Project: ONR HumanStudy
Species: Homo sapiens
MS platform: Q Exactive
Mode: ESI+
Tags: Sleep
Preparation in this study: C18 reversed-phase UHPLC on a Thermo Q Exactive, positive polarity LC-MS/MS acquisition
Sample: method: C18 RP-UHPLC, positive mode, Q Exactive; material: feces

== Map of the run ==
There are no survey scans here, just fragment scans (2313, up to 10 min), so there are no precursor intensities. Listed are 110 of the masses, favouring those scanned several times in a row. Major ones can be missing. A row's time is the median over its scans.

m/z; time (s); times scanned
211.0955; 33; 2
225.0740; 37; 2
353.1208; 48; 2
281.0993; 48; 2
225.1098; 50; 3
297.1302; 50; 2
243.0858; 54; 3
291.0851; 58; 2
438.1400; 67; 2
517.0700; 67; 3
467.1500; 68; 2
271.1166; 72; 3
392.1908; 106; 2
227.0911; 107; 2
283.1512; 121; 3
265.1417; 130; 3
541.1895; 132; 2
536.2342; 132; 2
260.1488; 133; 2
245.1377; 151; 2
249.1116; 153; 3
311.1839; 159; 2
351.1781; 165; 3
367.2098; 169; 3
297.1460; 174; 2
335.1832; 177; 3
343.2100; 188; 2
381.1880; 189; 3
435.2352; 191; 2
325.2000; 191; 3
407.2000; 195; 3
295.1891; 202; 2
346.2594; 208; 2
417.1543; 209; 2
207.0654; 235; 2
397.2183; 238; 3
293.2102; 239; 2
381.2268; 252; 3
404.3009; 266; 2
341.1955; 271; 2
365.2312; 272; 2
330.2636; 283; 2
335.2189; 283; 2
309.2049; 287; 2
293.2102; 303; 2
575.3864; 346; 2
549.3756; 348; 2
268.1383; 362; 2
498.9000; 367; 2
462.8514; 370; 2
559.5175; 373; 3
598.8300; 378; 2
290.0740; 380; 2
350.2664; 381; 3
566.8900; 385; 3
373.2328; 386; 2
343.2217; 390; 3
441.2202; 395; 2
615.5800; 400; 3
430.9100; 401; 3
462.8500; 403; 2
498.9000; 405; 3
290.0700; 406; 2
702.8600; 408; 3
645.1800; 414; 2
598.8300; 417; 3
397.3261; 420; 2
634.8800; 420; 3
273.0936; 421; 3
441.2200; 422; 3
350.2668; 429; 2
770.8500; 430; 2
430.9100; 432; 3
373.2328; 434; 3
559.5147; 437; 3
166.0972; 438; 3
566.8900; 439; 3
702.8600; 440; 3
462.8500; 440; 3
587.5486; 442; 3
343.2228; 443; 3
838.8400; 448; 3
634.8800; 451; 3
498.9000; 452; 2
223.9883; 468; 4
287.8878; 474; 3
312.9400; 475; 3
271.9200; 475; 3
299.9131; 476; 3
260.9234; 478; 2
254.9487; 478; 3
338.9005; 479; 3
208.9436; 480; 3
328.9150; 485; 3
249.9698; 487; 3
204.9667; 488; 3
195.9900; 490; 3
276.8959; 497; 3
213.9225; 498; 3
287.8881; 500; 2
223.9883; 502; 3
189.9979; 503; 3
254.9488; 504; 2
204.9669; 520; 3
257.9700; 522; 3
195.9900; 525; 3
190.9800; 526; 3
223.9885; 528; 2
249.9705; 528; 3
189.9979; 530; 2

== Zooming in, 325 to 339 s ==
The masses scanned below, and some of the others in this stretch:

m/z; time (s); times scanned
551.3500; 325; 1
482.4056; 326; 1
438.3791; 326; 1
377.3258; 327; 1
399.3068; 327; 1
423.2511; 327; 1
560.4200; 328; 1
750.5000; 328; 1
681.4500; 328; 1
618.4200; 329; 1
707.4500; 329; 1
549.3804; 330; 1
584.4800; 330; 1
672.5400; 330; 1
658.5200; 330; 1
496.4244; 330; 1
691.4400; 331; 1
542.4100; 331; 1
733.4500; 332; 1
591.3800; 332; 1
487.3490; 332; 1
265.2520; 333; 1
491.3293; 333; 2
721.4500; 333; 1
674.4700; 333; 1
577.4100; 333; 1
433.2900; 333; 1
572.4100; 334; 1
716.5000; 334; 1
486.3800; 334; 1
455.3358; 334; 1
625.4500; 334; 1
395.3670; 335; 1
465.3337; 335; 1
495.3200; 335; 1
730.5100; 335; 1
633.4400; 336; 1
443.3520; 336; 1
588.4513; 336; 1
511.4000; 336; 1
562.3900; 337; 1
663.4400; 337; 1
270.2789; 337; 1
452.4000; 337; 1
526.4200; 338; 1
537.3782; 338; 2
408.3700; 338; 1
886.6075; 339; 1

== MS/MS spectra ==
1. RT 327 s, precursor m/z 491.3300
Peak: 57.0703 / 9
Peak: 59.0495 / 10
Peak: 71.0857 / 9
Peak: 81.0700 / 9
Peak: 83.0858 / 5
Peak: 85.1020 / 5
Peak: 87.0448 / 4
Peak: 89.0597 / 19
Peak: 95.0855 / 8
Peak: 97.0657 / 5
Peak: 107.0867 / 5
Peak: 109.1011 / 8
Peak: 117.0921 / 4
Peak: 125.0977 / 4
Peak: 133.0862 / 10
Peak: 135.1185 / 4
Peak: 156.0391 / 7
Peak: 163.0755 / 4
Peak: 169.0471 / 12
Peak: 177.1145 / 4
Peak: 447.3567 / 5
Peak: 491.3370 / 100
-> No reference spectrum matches. Formula: undetermined. Fragments with one fitting formula: 117.0921 C6H13O2+, 109.1011 C8H13+, 107.0867 C8H11+, 97.0657 C6H9O+, 95.0855 C7H11+, 89.0597 C4H9O2+, 87.0448 C4H7O2+, 85.1020 C6H13+, 83.0858 C6H11+, 81.0700 C6H9+, 71.0857 C5H11+, 59.0495 C3H7O+, 57.0703 C4H9+.

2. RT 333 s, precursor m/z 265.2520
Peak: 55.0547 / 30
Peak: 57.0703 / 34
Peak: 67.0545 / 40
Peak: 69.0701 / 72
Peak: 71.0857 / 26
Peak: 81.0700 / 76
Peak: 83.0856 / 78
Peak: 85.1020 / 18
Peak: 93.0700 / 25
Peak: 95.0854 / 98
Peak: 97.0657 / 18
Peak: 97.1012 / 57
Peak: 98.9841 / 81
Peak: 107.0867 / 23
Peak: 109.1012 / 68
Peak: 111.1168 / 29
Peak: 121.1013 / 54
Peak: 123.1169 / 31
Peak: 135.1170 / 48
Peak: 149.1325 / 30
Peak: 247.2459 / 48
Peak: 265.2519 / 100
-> Composition C18H33O+; not identified further. Class: Fatty Acyls.
Annotated peaks:
- 265.2519: precursor
- 149.1325: C11H17+
- 135.1170: C10H15+
- 123.1169: C9H15+
- 121.1013: C9H13+
- 111.1168: C8H15+
- 109.1012: C8H13+
- 107.0867: C8H11+
- 97.1012: C7H13+
- 97.0657: C6H9O+
- 95.0854: C7H11+
- 93.0700: C7H9+
- 85.1020: C6H13+
- 83.0856: C6H11+
- 81.0700: C6H9+
- 71.0857: C5H11+
- 69.0701: C5H9+
- 67.0545: C5H7+
- 57.0703: C4H9+
- 55.0547: C4H7+

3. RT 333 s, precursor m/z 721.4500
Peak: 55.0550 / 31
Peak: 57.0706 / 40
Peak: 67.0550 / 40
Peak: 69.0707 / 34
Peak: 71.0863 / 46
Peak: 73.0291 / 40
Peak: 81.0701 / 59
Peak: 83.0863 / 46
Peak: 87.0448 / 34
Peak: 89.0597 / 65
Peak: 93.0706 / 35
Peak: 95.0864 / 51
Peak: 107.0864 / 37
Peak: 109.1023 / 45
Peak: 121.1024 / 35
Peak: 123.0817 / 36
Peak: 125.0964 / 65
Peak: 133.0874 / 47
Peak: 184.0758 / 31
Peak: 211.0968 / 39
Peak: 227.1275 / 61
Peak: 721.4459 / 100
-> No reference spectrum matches. Formula: undetermined. Fragments with one fitting formula: 121.1024 C9H13+, 109.1023 C8H13+, 107.0864 C8H11+, 95.0864 C7H11+, 93.0706 C7H9+, 89.0597 C4H9O2+, 87.0448 C4H7O2+, 83.0863 C6H11+, 81.0701 C6H9+, 73.0291 C3H5O2+, 71.0863 C5H11+, 69.0707 C5H9+, 67.0550 C5H7+, 57.0706 C4H9+, 55.0550 C4H7+.

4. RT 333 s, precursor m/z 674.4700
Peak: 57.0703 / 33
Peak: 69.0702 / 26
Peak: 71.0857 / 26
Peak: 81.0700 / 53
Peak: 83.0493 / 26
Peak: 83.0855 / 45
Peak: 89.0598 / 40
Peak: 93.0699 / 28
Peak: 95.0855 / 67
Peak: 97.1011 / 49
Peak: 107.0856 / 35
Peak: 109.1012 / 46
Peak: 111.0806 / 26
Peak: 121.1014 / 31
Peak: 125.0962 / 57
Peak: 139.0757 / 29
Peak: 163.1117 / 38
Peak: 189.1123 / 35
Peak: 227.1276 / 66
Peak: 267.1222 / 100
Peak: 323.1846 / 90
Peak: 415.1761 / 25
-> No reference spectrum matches. Formula candidates: C36H69NO8P+ 0.14. Fragments with one fitting formula: 121.1014 C9H13+, 109.1012 C8H13+, 107.0856 C8H11+, 97.1011 C7H13+, 95.0855 C7H11+, 93.0699 C7H9+, 89.0598 C4H9O2+, 83.0855 C6H11+, 81.0700 C6H9+, 71.0857 C5H11+, 69.0702 C5H9+, 57.0703 C4H9+.

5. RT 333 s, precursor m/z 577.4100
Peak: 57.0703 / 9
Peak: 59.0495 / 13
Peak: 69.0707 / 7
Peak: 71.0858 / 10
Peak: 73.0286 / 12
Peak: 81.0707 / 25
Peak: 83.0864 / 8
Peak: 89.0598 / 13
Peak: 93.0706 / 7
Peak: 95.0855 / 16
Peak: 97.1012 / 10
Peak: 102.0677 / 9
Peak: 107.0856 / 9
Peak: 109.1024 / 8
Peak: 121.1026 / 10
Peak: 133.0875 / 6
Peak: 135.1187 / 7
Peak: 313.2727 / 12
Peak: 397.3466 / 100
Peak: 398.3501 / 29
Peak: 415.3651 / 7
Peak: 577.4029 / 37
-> C34H57O7+; most likely C34H56O7 as [M+H]+. No structure assigned. Class: Steroids and steroid derivatives.
Ranked candidates for C34H56O7 [M+H]+:
- CC(C)C(C)CCC(C)C1CCC2C3C(=O)C=C4CC(OC5OC(CO)C(O)C(O)C5O)CCC4(C)C3CCC12C (in silico) 11%
- CC(C)C(C)CCC(C)C1CCC2C3CC=C4CC(OC5OC(CO)C(O)C(O)C5O)CCC4(C)C3C(=O)CC12C 4%
- none of these 85%
Annotated peaks:
- 397.3466: C28H45O+
- 313.2727: C19H37O3+
- 109.1024: C8H13+
- 107.0856: C8H11+
- 97.1012: C7H13+
- 95.0855: C7H11+
- 93.0706: C7H9+
- 83.0864: C6H11+
- 81.0707: C6H9+
- 73.0286: C3H5O2+
- 71.0858: C5H11+
- 69.0707: C5H9+
- 59.0495: C3H7O+
- 57.0703: C4H9+

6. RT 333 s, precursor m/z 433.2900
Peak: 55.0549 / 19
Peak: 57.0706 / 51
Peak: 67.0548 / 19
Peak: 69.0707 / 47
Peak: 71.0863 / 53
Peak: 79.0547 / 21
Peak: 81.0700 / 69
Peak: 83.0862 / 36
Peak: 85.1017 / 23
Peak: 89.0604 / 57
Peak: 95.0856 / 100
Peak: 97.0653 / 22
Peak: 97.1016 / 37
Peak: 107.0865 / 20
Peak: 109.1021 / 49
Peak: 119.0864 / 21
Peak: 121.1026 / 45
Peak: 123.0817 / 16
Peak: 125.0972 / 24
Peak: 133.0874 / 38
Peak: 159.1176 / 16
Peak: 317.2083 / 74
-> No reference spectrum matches. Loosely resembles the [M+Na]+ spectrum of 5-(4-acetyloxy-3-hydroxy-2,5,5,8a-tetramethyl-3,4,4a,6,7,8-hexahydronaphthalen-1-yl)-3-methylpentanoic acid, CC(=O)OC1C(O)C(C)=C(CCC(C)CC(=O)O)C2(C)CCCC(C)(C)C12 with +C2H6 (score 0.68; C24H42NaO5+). Formula candidates: C21H41N2O7+ 0.54. The first would be C21H40N2O7 as [M+H]+. Assuming C21H41N2O7+: fragments: 317.2083 C15H29N2O5+, 159.1176 C12H15+, 119.0864 C9H11+, 109.1021 C8H13+, 107.0865 C8H11+, 97.1016 C7H13+, 97.0653 C6H9O+, 95.0856 C7H11+, 89.0604 C4H9O2+, 85.1017 C6H13+, 83.0862 C6H11+, 81.0700 C6H9+, 79.0547 C6H7+, 71.0863 C5H11+, 69.0707 C5H9+, 67.0548 C5H7+, 57.0706 C4H9+, 55.0549 C4H7+.

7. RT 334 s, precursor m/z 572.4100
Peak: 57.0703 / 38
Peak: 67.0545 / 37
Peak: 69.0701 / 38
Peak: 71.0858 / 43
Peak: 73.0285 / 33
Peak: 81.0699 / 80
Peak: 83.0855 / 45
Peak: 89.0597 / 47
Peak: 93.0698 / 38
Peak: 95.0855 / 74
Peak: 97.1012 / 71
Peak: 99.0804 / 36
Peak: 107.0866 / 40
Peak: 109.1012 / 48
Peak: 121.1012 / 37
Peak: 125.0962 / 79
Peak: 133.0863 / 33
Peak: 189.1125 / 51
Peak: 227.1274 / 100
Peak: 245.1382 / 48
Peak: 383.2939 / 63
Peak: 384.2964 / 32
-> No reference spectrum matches. Formula: undetermined. Fragments with one fitting formula: 121.1012 C9H13+, 109.1012 C8H13+, 107.0866 C8H11+, 97.1012 C7H13+, 95.0855 C7H11+, 93.0698 C7H9+, 89.0597 C4H9O2+, 83.0855 C6H11+, 81.0699 C6H9+, 73.0285 C3H5O2+, 71.0858 C5H11+, 69.0701 C5H9+, 67.0545 C5H7+, 57.0703 C4H9+.

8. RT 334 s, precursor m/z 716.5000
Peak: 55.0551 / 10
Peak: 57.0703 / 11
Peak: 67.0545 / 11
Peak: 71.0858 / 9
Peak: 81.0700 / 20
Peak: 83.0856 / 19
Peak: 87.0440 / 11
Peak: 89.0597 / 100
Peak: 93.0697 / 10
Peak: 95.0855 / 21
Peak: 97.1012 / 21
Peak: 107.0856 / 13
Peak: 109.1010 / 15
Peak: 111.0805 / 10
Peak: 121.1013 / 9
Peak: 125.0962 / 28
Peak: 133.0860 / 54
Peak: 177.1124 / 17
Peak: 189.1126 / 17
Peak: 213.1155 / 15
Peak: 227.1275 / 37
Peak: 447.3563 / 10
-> Best ion formula, uncertain: C38H70NO11+. This scan alone may not settle the call.
Annotated peaks:
- 227.1275: C12H19O4+
- 189.1126: C9H17O4+
- 121.1013: C9H13+
- 111.0805: C7H11O+
- 109.1010: C8H13+
- 107.0856: C8H11+
- 97.1012: C7H13+
- 95.0855: C7H11+
- 93.0697: C7H9+
- 87.0440: C4H7O2+
- 83.0856: C6H11+
- 81.0700: C6H9+
- 71.0858: C5H11+
- 67.0545: C5H7+
- 57.0703: C4H9+
- 55.0551: C4H7+

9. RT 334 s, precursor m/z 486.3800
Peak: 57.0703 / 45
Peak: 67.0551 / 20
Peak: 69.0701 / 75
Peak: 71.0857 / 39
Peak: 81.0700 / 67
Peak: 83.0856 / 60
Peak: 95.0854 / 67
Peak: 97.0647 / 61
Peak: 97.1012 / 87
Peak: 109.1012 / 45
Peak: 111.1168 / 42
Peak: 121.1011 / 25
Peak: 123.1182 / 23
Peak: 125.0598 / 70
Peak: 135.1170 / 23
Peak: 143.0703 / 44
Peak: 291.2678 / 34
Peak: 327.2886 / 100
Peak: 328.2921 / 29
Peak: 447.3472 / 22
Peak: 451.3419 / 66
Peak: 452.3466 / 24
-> Best ion formula, uncertain: C27H52NO6+.
Annotated peaks:
- 451.3419: C27H47O5+
- 327.2886: C20H39O3+
- 291.2678: C20H35O+
- 143.0703: C7H11O3+
- 135.1170: C10H15+
- 125.0598: C7H9O2+
- 121.1011: C9H13+
- 111.1168: C8H15+
- 109.1012: C8H13+
- 97.1012: C7H13+
- 97.0647: C6H9O+
- 95.0854: C7H11+
- 83.0856: C6H11+
- 81.0700: C6H9+
- 71.0857: C5H11+
- 69.0701: C5H9+
- 67.0551: C5H7+
- 57.0703: C4H9+

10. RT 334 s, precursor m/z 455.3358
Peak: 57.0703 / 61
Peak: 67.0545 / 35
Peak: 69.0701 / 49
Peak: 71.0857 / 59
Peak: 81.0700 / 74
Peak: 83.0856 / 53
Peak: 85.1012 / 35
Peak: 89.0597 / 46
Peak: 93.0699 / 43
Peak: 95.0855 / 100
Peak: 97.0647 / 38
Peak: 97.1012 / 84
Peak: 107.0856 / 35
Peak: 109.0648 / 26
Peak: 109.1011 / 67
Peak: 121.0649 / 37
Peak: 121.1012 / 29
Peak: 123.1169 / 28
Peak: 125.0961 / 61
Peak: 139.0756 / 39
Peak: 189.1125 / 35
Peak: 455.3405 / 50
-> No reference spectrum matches. Formula candidates: C26H47O6+ 0.65. The first would be C26H46O6 as [M+H]+. Assuming C26H47O6+: assigned ions: 189.1125 C9H17O4+, 139.0756 C8H11O2+, 123.1169 C9H15+, 121.1012 C9H13+, 121.0649 C8H9O+, 109.1011 C8H13+, 109.0648 C7H9O+, 107.0856 C8H11+, 97.1012 C7H13+, 97.0647 C6H9O+, 95.0855 C7H11+, 93.0699 C7H9+, 85.1012 C6H13+, 83.0856 C6H11+, 81.0700 C6H9+, 71.0857 C5H11+, 69.0701 C5H9+, 67.0545 C5H7+, 57.0703 C4H9+.

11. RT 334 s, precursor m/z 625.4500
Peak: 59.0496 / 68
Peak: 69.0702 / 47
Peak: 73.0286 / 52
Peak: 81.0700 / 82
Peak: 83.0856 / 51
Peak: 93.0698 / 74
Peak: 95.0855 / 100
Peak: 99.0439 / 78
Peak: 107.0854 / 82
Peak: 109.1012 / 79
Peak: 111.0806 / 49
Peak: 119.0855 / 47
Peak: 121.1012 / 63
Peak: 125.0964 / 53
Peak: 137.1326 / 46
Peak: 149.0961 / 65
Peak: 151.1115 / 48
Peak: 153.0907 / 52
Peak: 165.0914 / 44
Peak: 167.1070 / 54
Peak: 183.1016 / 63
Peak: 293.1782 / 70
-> Best ion formula, uncertain: C32H65O11+. Another ion of the same compound would help confirm this.
Annotated peaks:
- 183.1016: C10H15O3+
- 167.1070: C10H15O2+
- 165.0914: C10H13O2+
- 153.0907: C9H13O2+
- 151.1115: C10H15O+
- 149.0961: C10H13O+
- 137.1326: C10H17+
- 121.1012: C9H13+
- 119.0855: C9H11+
- 111.0806: C7H11O+
- 109.1012: C8H13+
- 107.0854: C8H11+
- 99.0439: C5H7O2+
- 95.0855: C7H11+
- 93.0698: C7H9+
- 83.0856: C6H11+
- 81.0700: C6H9+
- 73.0286: C3H5O2+
- 69.0702: C5H9+
- 59.0496: C3H7O+

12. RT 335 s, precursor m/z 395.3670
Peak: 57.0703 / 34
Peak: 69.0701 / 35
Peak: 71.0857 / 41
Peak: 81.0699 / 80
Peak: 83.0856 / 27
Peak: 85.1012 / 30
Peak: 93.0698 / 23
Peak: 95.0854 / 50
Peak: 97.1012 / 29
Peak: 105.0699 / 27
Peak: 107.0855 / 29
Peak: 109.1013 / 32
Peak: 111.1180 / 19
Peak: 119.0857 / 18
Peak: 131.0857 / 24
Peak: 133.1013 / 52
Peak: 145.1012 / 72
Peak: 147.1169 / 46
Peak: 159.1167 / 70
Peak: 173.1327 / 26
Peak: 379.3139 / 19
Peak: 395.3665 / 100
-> C29H47+; most likely C29H50O2 as [M+H-2H2O]+. No structure assigned. Class: Steroids and steroid derivatives.
Annotated peaks:
- 395.3665: precursor
- 173.1327: C13H17+
- 159.1167: C12H15+
- 147.1169: C11H15+
- 145.1012: C11H13+
- 133.1013: C10H13+
- 131.0857: C10H11+
- 119.0857: C9H11+
- 111.1180: C8H15+
- 109.1013: C8H13+
- 107.0855: C8H11+
- 105.0699: C8H9+
- 97.1012: C7H13+
- 95.0854: C7H11+
- 93.0698: C7H9+
- 85.1012: C6H13+
- 83.0856: C6H11+
- 81.0699: C6H9+
- 71.0857: C5H11+
- 69.0701: C5H9+
- 57.0703: C4H9+

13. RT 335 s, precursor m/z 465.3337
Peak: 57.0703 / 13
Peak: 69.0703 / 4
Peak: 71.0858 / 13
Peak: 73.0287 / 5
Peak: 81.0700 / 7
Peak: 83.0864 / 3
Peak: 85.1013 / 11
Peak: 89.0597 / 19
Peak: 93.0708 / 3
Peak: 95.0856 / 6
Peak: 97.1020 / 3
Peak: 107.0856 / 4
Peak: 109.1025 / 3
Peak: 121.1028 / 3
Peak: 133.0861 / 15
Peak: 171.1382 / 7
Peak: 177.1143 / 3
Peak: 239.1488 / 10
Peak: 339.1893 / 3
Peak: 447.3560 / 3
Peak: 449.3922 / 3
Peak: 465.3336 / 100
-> C29H46NaO3+; most likely C29H46O3 as [M+Na]+. No structure assigned. Another ion of the same compound would help confirm this.
Annotated peaks:
- 465.3336: precursor
- 171.1382: C10H19O2+
- 107.0856: C8H11+
- 97.1020: C7H13+
- 95.0856: C7H11+
- 93.0708: C7H9+
- 85.1013: C6H13+
- 83.0864: C6H11+
- 81.0700: C6H9+
- 73.0287: C3H5O2+
- 71.0858: C5H11+
- 69.0703: C5H9+
- 57.0703: C4H9+

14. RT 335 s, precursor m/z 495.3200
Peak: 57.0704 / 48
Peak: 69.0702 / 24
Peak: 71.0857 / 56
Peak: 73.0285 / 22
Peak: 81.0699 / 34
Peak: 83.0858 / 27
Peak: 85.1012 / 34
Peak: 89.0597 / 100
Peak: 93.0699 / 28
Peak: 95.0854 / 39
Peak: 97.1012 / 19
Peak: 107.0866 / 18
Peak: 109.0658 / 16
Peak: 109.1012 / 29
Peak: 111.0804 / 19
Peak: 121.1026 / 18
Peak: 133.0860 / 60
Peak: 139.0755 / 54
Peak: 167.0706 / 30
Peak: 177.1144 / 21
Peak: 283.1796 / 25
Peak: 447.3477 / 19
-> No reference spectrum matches. Formula: undetermined. Fragments with one fitting formula: 109.1012 C8H13+, 109.0658 C7H9O+, 107.0866 C8H11+, 97.1012 C7H13+, 95.0854 C7H11+, 93.0699 C7H9+, 89.0597 C4H9O2+, 85.1012 C6H13+, 83.0858 C6H11+, 81.0699 C6H9+, 73.0285 C3H5O2+, 71.0857 C5H11+, 69.0702 C5H9+, 57.0704 C4H9+.

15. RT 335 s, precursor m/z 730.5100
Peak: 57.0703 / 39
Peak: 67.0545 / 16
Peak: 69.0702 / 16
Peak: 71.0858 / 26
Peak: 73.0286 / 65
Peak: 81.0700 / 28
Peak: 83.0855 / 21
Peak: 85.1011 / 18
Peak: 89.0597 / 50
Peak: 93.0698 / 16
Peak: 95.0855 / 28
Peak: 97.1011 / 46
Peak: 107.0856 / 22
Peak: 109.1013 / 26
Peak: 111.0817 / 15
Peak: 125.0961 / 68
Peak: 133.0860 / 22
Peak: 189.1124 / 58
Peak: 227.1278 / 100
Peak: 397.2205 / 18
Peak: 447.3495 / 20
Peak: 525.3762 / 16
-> Best ion formula, uncertain: C39H72NO11+.
Annotated peaks:
- 525.3762: C30H53O7+
- 447.3495: C28H47O4+
- 397.2205: C21H33O7+
- 227.1278: C12H19O4+
- 189.1124: C9H17O4+
- 111.0817: C7H11O+
- 109.1013: C8H13+
- 107.0856: C8H11+
- 97.1011: C7H13+
- 95.0855: C7H11+
- 93.0698: C7H9+
- 85.1011: C6H13+
- 83.0855: C6H11+
- 81.0700: C6H9+
- 73.0286: C3H5O2+
- 71.0858: C5H11+
- 69.0702: C5H9+
- 67.0545: C5H7+
- 57.0703: C4H9+

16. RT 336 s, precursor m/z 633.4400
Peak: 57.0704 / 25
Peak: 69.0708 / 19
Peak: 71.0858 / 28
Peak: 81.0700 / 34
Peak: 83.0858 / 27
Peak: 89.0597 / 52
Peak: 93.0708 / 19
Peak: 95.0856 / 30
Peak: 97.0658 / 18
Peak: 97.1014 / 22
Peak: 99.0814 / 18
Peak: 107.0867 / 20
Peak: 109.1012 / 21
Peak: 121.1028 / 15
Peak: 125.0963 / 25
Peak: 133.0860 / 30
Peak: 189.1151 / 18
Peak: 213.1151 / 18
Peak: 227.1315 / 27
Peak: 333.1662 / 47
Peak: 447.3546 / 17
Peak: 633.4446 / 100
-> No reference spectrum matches. Formula: undetermined. Fragments with one fitting formula: 109.1012 C8H13+, 107.0867 C8H11+, 99.0814 C6H11O+, 97.1014 C7H13+, 97.0658 C6H9O+, 95.0856 C7H11+, 93.0708 C7H9+, 89.0597 C4H9O2+, 83.0858 C6H11+, 81.0700 C6H9+, 71.0858 C5H11+, 69.0708 C5H9+, 57.0704 C4H9+.

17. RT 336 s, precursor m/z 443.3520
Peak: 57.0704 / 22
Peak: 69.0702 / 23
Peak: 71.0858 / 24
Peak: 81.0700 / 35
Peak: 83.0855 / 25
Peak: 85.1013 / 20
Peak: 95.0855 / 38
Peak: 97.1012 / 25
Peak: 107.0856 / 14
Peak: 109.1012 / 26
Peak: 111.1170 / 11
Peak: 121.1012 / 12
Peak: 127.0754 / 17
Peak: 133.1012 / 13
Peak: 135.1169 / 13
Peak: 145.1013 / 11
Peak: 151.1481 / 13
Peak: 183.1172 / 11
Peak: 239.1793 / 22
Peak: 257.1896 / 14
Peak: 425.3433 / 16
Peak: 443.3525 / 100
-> Comes out with scan 13, and the two masses fit one molecule, C29H46O3, as [M+Na]+ there and [M+H]+ here. So this ion is probably C29H47O3+.
Annotated peaks:
- 443.3525: precursor
- 425.3433: C29H45O2+
- 257.1896: C18H25O+
- 239.1793: C18H23+
- 183.1172: C14H15+
- 151.1481: C11H19+
- 145.1013: C11H13+
- 135.1169: C10H15+
- 133.1012: C10H13+
- 127.0754: C7H11O2+
- 121.1012: C9H13+
- 111.1170: C8H15+
- 109.1012: C8H13+
- 107.0856: C8H11+
- 97.1012: C7H13+
- 95.0855: C7H11+
- 85.1013: C6H13+
- 83.0855: C6H11+
- 81.0700: C6H9+
- 71.0858: C5H11+
- 69.0702: C5H9+
- 57.0704: C4H9+

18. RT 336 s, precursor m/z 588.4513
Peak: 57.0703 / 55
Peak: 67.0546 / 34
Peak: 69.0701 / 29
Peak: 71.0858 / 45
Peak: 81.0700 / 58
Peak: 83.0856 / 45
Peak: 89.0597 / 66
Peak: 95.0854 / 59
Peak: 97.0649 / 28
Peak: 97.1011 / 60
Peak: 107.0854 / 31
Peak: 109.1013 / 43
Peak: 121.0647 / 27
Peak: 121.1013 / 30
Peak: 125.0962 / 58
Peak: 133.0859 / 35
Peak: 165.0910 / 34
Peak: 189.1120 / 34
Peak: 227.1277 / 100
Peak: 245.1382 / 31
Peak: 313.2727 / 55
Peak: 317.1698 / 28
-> Best ion formula, uncertain: C32H62NO8+. This spectrum alone may not be enough to confirm it.
Annotated peaks:
- 313.2727: C19H37O3+
- 245.1382: C12H21O5+
- 227.1277: C12H19O4+
- 189.1120: C9H17O4+
- 165.0910: C10H13O2+
- 121.1013: C9H13+
- 121.0647: C8H9O+
- 109.1013: C8H13+
- 107.0854: C8H11+
- 97.1011: C7H13+
- 97.0649: C6H9O+
- 95.0854: C7H11+
- 83.0856: C6H11+
- 81.0700: C6H9+
- 71.0858: C5H11+
- 69.0701: C5H9+
- 67.0546: C5H7+
- 57.0703: C4H9+

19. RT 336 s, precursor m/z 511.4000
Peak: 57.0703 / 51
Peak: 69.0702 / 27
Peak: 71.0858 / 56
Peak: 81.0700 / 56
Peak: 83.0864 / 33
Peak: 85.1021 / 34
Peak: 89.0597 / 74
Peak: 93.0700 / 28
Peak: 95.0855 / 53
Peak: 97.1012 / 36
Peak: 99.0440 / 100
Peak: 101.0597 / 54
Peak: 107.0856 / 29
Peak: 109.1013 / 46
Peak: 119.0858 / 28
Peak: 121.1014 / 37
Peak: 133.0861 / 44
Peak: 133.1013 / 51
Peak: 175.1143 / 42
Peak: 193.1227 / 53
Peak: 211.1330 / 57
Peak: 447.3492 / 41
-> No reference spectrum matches. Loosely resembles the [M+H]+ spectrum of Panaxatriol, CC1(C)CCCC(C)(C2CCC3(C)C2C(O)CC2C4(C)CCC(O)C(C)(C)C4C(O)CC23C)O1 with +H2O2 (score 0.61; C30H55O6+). Formula candidates: C30H55O6+ 0.72. The first would be C30H54O6 as [M+H]+. Assuming C30H55O6+: fragment formulas: 447.3492 C28H47O4+, 211.1330 C12H19O3+, 193.1227 C12H17O2+, 133.1013 C10H13+, 121.1014 C9H13+, 119.0858 C9H11+, 109.1013 C8H13+, 107.0856 C8H11+, 101.0597 C5H9O2+, 99.0440 C5H7O2+, 97.1012 C7H13+, 95.0855 C7H11+, 93.0700 C7H9+, 85.1021 C6H13+, 83.0864 C6H11+, 81.0700 C6H9+, 71.0858 C5H11+, 69.0702 C5H9+, 57.0703 C4H9+.

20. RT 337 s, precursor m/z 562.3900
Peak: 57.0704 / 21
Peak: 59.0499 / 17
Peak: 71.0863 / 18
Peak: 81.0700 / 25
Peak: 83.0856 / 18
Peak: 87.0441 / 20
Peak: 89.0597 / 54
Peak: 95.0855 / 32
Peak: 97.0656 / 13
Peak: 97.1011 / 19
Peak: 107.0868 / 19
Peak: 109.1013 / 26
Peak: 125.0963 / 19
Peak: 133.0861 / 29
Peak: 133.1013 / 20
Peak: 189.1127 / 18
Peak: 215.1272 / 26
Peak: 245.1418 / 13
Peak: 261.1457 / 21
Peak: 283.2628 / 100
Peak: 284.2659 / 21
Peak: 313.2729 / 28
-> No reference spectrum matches. Formula: undetermined. Fragments with one fitting formula: 133.1013 C10H13+, 109.1013 C8H13+, 107.0868 C8H11+, 97.1011 C7H13+, 97.0656 C6H9O+, 95.0855 C7H11+, 89.0597 C4H9O2+, 87.0441 C4H7O2+, 83.0856 C6H11+, 81.0700 C6H9+, 71.0863 C5H11+, 59.0499 C3H7O+, 57.0704 C4H9+.

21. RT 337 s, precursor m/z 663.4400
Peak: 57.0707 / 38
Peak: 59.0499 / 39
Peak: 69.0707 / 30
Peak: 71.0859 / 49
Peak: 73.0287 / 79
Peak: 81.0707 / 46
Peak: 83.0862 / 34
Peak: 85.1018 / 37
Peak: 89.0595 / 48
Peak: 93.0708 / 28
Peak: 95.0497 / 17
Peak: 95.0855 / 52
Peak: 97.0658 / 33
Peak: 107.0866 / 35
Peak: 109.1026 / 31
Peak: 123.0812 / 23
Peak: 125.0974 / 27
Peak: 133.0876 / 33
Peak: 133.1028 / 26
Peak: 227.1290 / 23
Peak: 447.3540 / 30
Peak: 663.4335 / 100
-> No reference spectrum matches. Formula: undetermined. Fragments with one fitting formula: 107.0866 C8H11+, 97.0658 C6H9O+, 95.0855 C7H11+, 93.0708 C7H9+, 89.0595 C4H9O2+, 85.1018 C6H13+, 83.0862 C6H11+, 81.0707 C6H9+, 73.0287 C3H5O2+, 71.0859 C5H11+, 69.0707 C5H9+, 59.0499 C3H7O+, 57.0707 C4H9+.

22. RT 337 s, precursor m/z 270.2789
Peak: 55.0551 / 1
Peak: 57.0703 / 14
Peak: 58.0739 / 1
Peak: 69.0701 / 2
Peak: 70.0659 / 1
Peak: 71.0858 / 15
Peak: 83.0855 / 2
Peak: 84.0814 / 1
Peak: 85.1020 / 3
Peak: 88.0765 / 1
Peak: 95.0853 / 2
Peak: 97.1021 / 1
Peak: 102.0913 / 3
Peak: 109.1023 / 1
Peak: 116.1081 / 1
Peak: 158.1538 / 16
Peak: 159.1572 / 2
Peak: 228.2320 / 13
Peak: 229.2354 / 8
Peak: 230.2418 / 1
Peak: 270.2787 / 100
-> C17H36NO+; most likely C17H35NO as [M+H]+. No structure assigned.
Annotated peaks:
- 270.2787: precursor
- 228.2320: C14H30NO+
- 158.1538: C9H20NO+
- 116.1081: C6H14NO+
- 109.1023: C8H13+
- 102.0913: C5H12NO+
- 97.1021: C7H13+
- 95.0853: C7H11+
- 88.0765: C4H10NO+
- 85.1020: C6H13+
- 84.0814: C5H10N+
- 83.0855: C6H11+
- 71.0858: C5H11+
- 69.0701: C5H9+
- 57.0703: C4H9+
- 55.0551: C4H7+

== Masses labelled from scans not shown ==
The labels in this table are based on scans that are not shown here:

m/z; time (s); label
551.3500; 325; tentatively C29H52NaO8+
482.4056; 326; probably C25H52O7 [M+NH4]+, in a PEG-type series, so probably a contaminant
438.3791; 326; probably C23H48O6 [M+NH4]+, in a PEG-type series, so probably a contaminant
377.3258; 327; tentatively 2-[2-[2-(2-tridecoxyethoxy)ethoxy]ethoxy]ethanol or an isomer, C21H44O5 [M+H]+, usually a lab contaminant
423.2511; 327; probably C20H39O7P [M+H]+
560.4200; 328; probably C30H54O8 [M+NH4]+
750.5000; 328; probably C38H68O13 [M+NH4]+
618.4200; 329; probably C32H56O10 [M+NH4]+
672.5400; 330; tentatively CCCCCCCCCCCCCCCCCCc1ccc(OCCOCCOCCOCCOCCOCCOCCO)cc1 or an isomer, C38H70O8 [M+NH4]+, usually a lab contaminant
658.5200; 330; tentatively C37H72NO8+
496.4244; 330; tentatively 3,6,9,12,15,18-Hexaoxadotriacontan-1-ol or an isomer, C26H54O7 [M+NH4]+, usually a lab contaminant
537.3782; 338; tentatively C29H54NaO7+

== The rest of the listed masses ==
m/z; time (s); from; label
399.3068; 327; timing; probably [M+Na]+ of the molecule that gives 377.3258 (C21H44O5), usually a lab contaminant
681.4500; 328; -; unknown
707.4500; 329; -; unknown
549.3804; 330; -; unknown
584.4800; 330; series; likely an ethoxylated polymer, one of a series 44.026 Da apart in neutral mass
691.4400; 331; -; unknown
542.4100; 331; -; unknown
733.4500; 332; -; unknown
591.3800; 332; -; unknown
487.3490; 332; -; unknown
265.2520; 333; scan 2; C18H33O+
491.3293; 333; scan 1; unknown
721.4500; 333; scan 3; unknown
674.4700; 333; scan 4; unknown
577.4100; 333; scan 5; probably C34H56O7 [M+H]+
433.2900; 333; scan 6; unknown
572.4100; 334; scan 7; unknown
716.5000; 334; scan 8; tentatively C38H70NO11+
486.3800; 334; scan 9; tentatively C27H52NO6+
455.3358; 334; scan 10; unknown
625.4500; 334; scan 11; tentatively C32H65O11+
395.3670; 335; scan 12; probably C29H50O2 [M+H-2H2O]+
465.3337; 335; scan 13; probably C29H46O3 [M+Na]+
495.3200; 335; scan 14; unknown
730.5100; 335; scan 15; tentatively C39H72NO11+
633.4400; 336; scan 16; unknown
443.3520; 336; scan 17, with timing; probably [M+H]+ of the molecule that gives 465.3337 (C29H46O3)
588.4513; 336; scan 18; tentatively C32H62NO8+
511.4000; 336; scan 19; unknown
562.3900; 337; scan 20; unknown
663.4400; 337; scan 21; unknown
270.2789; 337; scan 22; probably C17H35NO [M+H]+
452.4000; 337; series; likely an ethoxylated polymer, one of a series 44.026 Da apart in neutral mass
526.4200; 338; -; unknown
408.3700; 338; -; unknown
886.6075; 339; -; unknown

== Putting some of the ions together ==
- At 327 s, 2 masses probably come from one molecule, tentatively 2-[2-[2-(2-tridecoxyethoxy)ethoxy]ethoxy]ethanol or an isomer (C21H44O5), usually a lab contaminant: 377.3258 [M+H]+ and 399.3068 [M+Na]+.
- At 335 s, 2 masses probably come from one molecule, C29H46O3: 465.3337 [M+Na]+ and 443.3520 [M+H]+.